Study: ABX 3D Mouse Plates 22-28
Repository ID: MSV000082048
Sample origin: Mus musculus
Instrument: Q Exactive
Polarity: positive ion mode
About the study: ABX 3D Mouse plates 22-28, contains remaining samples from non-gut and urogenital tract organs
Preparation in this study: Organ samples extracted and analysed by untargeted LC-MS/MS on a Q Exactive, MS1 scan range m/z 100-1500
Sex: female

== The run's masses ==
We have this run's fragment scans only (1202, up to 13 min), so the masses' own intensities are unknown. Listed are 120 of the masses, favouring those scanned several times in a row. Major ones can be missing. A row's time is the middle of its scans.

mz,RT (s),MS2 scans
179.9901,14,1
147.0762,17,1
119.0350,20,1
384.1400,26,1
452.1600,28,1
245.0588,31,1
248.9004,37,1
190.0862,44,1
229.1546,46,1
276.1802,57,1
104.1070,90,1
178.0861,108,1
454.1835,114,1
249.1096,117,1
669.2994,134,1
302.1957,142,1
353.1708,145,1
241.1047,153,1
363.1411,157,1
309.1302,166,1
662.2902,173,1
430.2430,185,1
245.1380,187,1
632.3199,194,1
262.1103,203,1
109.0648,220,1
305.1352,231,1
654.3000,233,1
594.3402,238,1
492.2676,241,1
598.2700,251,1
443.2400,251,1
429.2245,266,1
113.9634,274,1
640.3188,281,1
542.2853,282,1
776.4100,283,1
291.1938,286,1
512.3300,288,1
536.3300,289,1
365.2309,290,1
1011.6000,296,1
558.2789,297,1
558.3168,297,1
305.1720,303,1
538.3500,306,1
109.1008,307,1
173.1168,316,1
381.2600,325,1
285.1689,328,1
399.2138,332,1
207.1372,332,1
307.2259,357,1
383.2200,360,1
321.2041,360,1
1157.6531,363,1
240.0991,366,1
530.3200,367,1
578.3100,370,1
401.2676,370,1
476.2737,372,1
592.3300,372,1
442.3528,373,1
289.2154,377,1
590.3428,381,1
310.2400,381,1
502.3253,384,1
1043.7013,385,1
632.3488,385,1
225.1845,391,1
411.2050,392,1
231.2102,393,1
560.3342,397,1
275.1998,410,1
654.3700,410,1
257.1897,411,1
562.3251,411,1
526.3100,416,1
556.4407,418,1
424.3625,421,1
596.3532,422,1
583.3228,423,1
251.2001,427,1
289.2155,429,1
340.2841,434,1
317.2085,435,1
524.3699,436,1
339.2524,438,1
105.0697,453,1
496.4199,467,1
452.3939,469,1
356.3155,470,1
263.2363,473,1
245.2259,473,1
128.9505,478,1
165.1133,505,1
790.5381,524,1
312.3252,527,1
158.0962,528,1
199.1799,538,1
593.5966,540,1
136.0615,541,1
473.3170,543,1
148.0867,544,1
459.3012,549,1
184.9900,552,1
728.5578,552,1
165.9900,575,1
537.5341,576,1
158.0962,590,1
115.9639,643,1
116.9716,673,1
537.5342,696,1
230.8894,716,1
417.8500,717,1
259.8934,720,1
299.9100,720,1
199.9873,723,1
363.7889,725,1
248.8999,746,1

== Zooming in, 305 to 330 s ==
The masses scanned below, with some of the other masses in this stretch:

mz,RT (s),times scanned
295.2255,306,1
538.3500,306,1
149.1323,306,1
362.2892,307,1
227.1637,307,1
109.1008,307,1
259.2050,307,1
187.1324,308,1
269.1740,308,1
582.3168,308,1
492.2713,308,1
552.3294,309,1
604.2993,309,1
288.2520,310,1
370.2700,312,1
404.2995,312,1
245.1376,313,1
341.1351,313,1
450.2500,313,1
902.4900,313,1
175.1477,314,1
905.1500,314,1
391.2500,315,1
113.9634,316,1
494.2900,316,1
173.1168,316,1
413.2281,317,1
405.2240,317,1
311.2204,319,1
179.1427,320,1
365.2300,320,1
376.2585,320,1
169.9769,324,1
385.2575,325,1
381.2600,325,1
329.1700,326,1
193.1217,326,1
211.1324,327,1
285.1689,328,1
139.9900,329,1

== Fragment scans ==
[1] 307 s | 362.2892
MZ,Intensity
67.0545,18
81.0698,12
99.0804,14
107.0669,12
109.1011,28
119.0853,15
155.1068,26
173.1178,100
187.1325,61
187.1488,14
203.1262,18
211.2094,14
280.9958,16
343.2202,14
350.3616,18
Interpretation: Tentatively the lipid FA 19:1;O3 (C19H36O5, [M+NH4]+).
Annotated peaks:
  67.0545 = C5H7+
  81.0698 = C6H9+
  99.0804 = C6H11O+
  109.1011 = C8H13+
  119.0853 = C9H11+
  155.1068 = C9H15O2+
  173.1178 = C9H17O3+
  187.1325 = C10H19O3+
  187.1488 = C14H19+

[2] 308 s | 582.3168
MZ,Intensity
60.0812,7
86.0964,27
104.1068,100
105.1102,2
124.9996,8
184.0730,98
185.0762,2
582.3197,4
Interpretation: Tentative composition C30H49NO8P+. Class: Glycerophospholipids.
Annotated peaks:
  60.0812 = C3H10N+
  86.0964 = C5H12N+
  104.1068 = C5H14NO+
  124.9996 = C2H6O4P+
  184.0730 = C5H15NO4P+
  582.3197 = C30H49NO8P+ (precursor)

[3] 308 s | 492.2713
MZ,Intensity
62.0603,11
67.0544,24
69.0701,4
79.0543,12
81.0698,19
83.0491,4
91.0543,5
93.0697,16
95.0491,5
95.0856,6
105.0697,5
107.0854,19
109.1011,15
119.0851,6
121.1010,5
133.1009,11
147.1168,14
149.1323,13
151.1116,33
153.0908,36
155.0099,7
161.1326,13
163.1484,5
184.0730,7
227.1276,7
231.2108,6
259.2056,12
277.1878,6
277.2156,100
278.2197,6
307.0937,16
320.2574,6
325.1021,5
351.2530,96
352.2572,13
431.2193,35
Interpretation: Tentative composition C23H43NO8P+.
Annotated peaks:
  62.0603 = C2H8NO+
  67.0544 = C5H7+
  69.0701 = C5H9+
  79.0543 = C6H7+
  81.0698 = C6H9+
  83.0491 = C5H7O+
  91.0543 = C7H7+
  93.0697 = C7H9+
  95.0491 = C6H7O+
  95.0856 = C7H11+
  105.0697 = C8H9+
  107.0854 = C8H11+
  109.1011 = C8H13+
  119.0851 = C9H11+
  121.1010 = C9H13+
  133.1009 = C10H13+
  147.1168 = C11H15+
  149.1323 = C11H17+
  151.1116 = C10H15O+
  153.0908 = C9H13O2+
  155.0099 = C3H8O5P+
  161.1326 = C12H17+
  163.1484 = C12H19+
  184.0730 = C5H15NO4P+
  227.1276 = C12H19O4+
  231.2108 = C17H27+
  259.2056 = C18H27O+
  277.2156 = C18H29O2+
  307.0937 = C12H20O7P+
  320.2574 = C20H34NO2+
  351.2530 = C21H35O4+
  431.2193 = C21H36O7P+ (loss of C2H7NO)

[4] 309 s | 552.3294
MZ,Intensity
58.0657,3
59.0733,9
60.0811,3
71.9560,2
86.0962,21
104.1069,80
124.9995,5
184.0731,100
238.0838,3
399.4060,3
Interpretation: Tentatively the lipid LPC 18:2;O2 (C26H50NO9P, [M+H]+).
Annotated peaks:
  86.0962 = C5H12N+
  104.1069 = C5H14NO+
  124.9995 = C2H6O4P+
  184.0731 = C5H15NO4P+

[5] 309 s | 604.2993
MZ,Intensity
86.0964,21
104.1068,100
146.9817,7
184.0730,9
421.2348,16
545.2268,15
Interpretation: Losses from the precursor: C3H9N to 545.2268. Small ions: 104.1068 C5H14NO+, 86.0964 C5H12N+. Commonly read as 104.1068 (choline), though other structures fit. Ranked ion formulas (unconfirmed): C30H48NNaO8P+ 0.46.

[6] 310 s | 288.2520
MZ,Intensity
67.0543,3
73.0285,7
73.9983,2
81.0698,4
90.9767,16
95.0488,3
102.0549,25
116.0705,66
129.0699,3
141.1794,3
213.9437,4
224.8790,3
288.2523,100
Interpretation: Likely 2-(dodecylamino)-3-hydroxybutanoic acid, CCCCCCCCCCCCNC(C(=O)O)C(C)O or a close isomer (C16H33NO3, [M+H]+).
Structure candidates for C16H33NO3 [M+H]+, most likely first:
  2-(dodecylamino)-3-hydroxybutanoic acid, CCCCCCCCCCCCNC(C(=O)O)C(C)O: 35%
  3-[2-hydroxydodecyl(methyl)amino]propanoic acid, CCCCCCCCCCC(O)CN(C)CCC(=O)O: 6%
  other: 59%
Annotated peaks:
  67.0543 = C5H7+
  73.0285 = C3H5O2+
  81.0698 = C6H9+
  95.0488 = C6H7O+
  102.0549 = C4H8NO2+
  116.0705 = C5H10NO2+
  288.2523 = C16H34NO3+ (precursor)

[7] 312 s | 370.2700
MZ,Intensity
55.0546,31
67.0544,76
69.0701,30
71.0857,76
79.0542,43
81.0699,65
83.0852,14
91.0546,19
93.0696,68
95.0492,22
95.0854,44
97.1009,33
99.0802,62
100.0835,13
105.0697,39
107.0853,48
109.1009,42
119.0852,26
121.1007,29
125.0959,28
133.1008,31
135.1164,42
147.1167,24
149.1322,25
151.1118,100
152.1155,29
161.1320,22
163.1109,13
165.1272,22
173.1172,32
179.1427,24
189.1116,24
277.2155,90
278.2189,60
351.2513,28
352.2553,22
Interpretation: Small ions: 173.1172 C9H17O3+, 165.1272 C11H17O+, 161.1320 C12H17+, 151.1118 C10H15O+, 149.1322 C11H17+, 147.1167 C11H15+, 135.1164 C10H15+, 133.1008 C10H13+, 125.0959 C8H13O+, 121.1007 C9H13+, 119.0852 C9H11+, 109.1009 C8H13+, 107.0853 C8H11+, 105.0697 C8H9+, 99.0802 C6H11O+, 97.1009 C7H13+, 95.0854 C7H11+, 95.0492 C6H7O+, 93.0696 C7H9+, 91.0546 C7H7+, 83.0852 C6H11+, 81.0699 C6H9+, 79.0542 C6H7+, 71.0857 C5H11+, 69.0701 C5H9+, 67.0544 C5H7+, 55.0546 C4H7+. Commonly read as 91.0546 (benzyl or tropylium), though other structures fit. Ranked ion formulas (unconfirmed): C19H36N3O4+ 0.14.

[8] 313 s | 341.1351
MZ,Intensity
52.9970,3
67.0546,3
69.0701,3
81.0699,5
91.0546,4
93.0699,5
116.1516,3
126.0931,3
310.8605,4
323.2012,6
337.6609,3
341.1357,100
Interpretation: Tentative composition C18H22NaO5+. Another ion of the same compound would help confirm this.

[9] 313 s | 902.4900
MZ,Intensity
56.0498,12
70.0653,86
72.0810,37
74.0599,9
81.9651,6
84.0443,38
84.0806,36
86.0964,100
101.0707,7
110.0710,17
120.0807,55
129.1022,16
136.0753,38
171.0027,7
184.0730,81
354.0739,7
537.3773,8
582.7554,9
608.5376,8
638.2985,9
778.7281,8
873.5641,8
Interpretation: Small ions: 136.0753 C8H10NO+, 129.1022 C6H13N2O+, 120.0807 C8H10N+, 110.0710 C5H8N3+, 101.0707 C4H9N2O+, 86.0964 C5H12N+, 84.0806 C5H10N+, 84.0443 C4H6NO+, 74.0599 C3H8NO+, 72.0810 C4H10N+, 70.0653 C4H8N+, 56.0498 C3H6N+. Commonly read as 136.0753 (tyrosine immonium), 120.0807 (phenylalanine immonium), 110.0710 (histidine immonium), though other structures fit.

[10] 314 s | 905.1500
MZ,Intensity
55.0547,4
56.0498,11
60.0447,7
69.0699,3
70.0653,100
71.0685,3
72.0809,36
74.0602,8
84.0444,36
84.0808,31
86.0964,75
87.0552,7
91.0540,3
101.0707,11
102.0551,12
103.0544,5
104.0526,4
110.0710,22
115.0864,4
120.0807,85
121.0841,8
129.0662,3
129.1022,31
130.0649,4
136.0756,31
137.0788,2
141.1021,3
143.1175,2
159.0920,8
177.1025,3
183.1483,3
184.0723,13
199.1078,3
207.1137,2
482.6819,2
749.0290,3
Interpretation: Small ions: 159.0920 C10H11N2+, 136.0756 C8H10NO+, 129.1022 C6H13N2O+, 120.0807 C8H10N+, 110.0710 C5H8N3+, 102.0551 C4H8NO2+, 101.0707 C4H9N2O+, 87.0552 C3H7N2O+, 86.0964 C5H12N+, 84.0808 C5H10N+, 84.0444 C4H6NO+, 74.0602 C3H8NO+, 72.0809 C4H10N+, 70.0653 C4H8N+, 60.0447 C2H6NO+, 56.0498 C3H6N+. Commonly read as 136.0756 (tyrosine immonium), 120.0807 (phenylalanine immonium), 110.0710 (histidine immonium), though other structures fit.

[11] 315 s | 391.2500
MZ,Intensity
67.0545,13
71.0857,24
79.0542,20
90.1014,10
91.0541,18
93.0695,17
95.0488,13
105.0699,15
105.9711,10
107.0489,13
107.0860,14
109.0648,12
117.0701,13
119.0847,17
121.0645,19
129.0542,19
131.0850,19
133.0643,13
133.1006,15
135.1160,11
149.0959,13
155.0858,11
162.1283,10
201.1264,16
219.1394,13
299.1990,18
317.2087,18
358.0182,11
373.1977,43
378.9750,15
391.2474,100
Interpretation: Small ions: 155.0858 C12H11+, 149.0959 C10H13O+, 133.1006 C10H13+, 131.0850 C10H11+, 129.0542 C6H9O3+, 121.0645 C8H9O+, 117.0701 C9H9+, 109.0648 C7H9O+, 107.0860 C8H11+, 107.0489 C7H7O+, 105.0699 C8H9+, 95.0488 C6H7O+, 93.0695 C7H9+, 91.0541 C7H7+, 79.0542 C6H7+, 71.0857 C5H11+, 67.0545 C5H7+. Commonly read as 91.0541 (benzyl or tropylium), though other structures fit.

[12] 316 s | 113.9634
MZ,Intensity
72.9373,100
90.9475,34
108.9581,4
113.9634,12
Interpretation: Likely iron adduct ion: FeC2H4NO+.

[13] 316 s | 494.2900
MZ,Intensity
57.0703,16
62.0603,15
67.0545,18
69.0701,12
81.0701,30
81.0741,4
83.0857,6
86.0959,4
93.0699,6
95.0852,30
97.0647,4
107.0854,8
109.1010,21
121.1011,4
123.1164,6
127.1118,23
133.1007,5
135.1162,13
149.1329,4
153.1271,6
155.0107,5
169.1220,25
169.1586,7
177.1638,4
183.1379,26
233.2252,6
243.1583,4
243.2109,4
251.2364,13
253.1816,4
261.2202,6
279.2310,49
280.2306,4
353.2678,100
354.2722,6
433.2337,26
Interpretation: Small ions: 169.1586 C11H21O+, 169.1220 C10H17O2+, 153.1271 C10H17O+, 135.1162 C10H15+, 127.1118 C8H15O+, 123.1164 C9H15+, 109.1010 C8H13+, 107.0854 C8H11+, 95.0852 C7H11+, 93.0699 C7H9+, 83.0857 C6H11+, 81.0701 C6H9+, 69.0701 C5H9+, 67.0545 C5H7+, 62.0603 C2H8NO+, 57.0703 C4H9+. Ranked ion formulas (unconfirmed): C30H40NO5+ 0.46.

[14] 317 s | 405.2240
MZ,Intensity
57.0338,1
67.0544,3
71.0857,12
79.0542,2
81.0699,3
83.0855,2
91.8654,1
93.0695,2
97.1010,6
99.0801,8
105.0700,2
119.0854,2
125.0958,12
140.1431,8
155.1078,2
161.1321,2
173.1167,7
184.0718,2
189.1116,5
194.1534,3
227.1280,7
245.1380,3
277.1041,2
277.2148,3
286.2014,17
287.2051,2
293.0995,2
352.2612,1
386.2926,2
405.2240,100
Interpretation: Tentative composition C21H34NaO6+. This scan alone may not settle the call.
Annotated peaks:
  57.0338 = C3H5O+
  67.0544 = C5H7+
  71.0857 = C5H11+
  79.0542 = C6H7+
  81.0699 = C6H9+
  83.0855 = C6H11+
  93.0695 = C7H9+
  97.1010 = C7H13+
  99.0801 = C6H11O+
  105.0700 = C8H9+
  119.0854 = C9H11+
  125.0958 = C8H13O+
  161.1321 = C12H17+
  173.1167 = C9H17O3+
  189.1116 = C9H17O4+
  227.1280 = C12H19O4+
  245.1380 = C12H21O5+
  277.1041 = C13H18NaO5+
  293.0995 = C13H18NaO6+
  405.2240 = C21H34NaO6+ (precursor)

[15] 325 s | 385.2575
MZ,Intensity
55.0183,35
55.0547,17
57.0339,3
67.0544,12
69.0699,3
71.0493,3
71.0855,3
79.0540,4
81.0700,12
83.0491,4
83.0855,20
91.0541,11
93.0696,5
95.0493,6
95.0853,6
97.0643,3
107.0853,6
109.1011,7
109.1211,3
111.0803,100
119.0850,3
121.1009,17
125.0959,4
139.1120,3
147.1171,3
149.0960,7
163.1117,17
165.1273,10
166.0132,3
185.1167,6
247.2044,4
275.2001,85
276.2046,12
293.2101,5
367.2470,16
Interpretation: Likely formula C21H36O6 ([M+H]+, ion C21H37O6+).
Annotated peaks:
  55.0183 = C3H3O+
  55.0547 = C4H7+
  67.0544 = C5H7+
  79.0540 = C6H7+
  81.0700 = C6H9+
  83.0855 = C6H11+
  91.0541 = C7H7+
  93.0696 = C7H9+
  95.0493 = C6H7O+
  95.0853 = C7H11+
  107.0853 = C8H11+
  109.1011 = C8H13+
  111.0803 = C7H11O+
  121.1009 = C9H13+
  149.0960 = C10H13O+
  163.1117 = C11H15O+
  165.1273 = C11H17O+
  185.1167 = C10H17O3+
  247.2044 = C17H27O+
  275.2001 = C18H27O2+
  293.2101 = C18H29O3+ (loss of C3H8O3)
  367.2470 = C21H35O5+ (loss of H2O)

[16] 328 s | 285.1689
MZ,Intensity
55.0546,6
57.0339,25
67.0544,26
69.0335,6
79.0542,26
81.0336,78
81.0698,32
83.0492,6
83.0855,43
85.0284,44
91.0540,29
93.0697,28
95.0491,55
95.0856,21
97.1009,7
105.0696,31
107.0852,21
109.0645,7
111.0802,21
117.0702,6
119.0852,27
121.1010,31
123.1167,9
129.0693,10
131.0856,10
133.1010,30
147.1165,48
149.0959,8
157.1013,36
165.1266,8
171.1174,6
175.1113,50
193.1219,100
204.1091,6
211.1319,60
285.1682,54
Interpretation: Composition C15H25O5+; not identified further.
Annotated peaks:
  55.0546 = C4H7+
  57.0339 = C3H5O+
  67.0544 = C5H7+
  69.0335 = C4H5O+
  79.0542 = C6H7+
  81.0336 = C5H5O+
  81.0698 = C6H9+
  83.0492 = C5H7O+
  83.0855 = C6H11+
  85.0284 = C4H5O2+
  91.0540 = C7H7+
  93.0697 = C7H9+
  95.0491 = C6H7O+
  95.0856 = C7H11+
  97.1009 = C7H13+
  105.0696 = C8H9+
  107.0852 = C8H11+
  109.0645 = C7H9O+
  111.0802 = C7H11O+
  117.0702 = C9H9+
  119.0852 = C9H11+
  121.1010 = C9H13+
  123.1167 = C9H15+
  129.0693 = C10H9+
  131.0856 = C10H11+
  133.1010 = C10H13+
  147.1165 = C11H15+
  149.0959 = C10H13O+
  157.1013 = C12H13+
  165.1266 = C11H17O+
  171.1174 = C13H15+
  175.1113 = C12H15O+
  193.1219 = C12H17O2+ (loss of C3H8O3)
  211.1319 = C12H19O3+ (loss of C3H6O2)
  285.1682 = C15H25O5+ (precursor)

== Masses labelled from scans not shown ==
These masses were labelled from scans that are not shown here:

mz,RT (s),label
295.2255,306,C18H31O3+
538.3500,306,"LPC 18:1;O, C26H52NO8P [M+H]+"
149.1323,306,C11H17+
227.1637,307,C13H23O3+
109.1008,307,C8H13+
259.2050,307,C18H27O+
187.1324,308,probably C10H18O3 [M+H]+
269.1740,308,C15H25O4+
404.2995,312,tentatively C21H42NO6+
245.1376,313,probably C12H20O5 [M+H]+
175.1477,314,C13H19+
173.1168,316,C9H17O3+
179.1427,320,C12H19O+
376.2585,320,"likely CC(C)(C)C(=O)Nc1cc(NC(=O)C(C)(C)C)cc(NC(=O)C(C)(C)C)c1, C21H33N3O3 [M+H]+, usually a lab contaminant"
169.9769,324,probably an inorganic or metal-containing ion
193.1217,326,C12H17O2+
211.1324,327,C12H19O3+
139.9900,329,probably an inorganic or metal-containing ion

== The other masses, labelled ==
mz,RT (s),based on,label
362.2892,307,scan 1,"tentatively FA 19:1;O3, C19H36O5 [M+NH4]+"
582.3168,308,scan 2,tentatively C30H49NO8P+
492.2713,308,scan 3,tentatively C23H43NO8P+
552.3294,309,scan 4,"tentatively LPC 18:2;O2, C26H50NO9P [M+H]+"
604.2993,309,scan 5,not assigned
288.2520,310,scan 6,"likely 2-(dodecylamino)-3-hydroxybutanoic acid or an isomer, C16H33NO3 [M+H]+"
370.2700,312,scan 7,not assigned
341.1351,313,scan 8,tentatively C18H22NaO5+
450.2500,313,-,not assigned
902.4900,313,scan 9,not assigned
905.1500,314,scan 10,not assigned
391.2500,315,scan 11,not assigned
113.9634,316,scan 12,probably an iron adduct ion
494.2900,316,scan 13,not assigned
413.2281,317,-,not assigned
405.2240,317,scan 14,tentatively C21H34NaO6+
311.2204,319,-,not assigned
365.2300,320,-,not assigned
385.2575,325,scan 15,probably C21H36O6 [M+H]+
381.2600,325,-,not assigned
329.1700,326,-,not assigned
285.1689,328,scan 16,C15H25O5+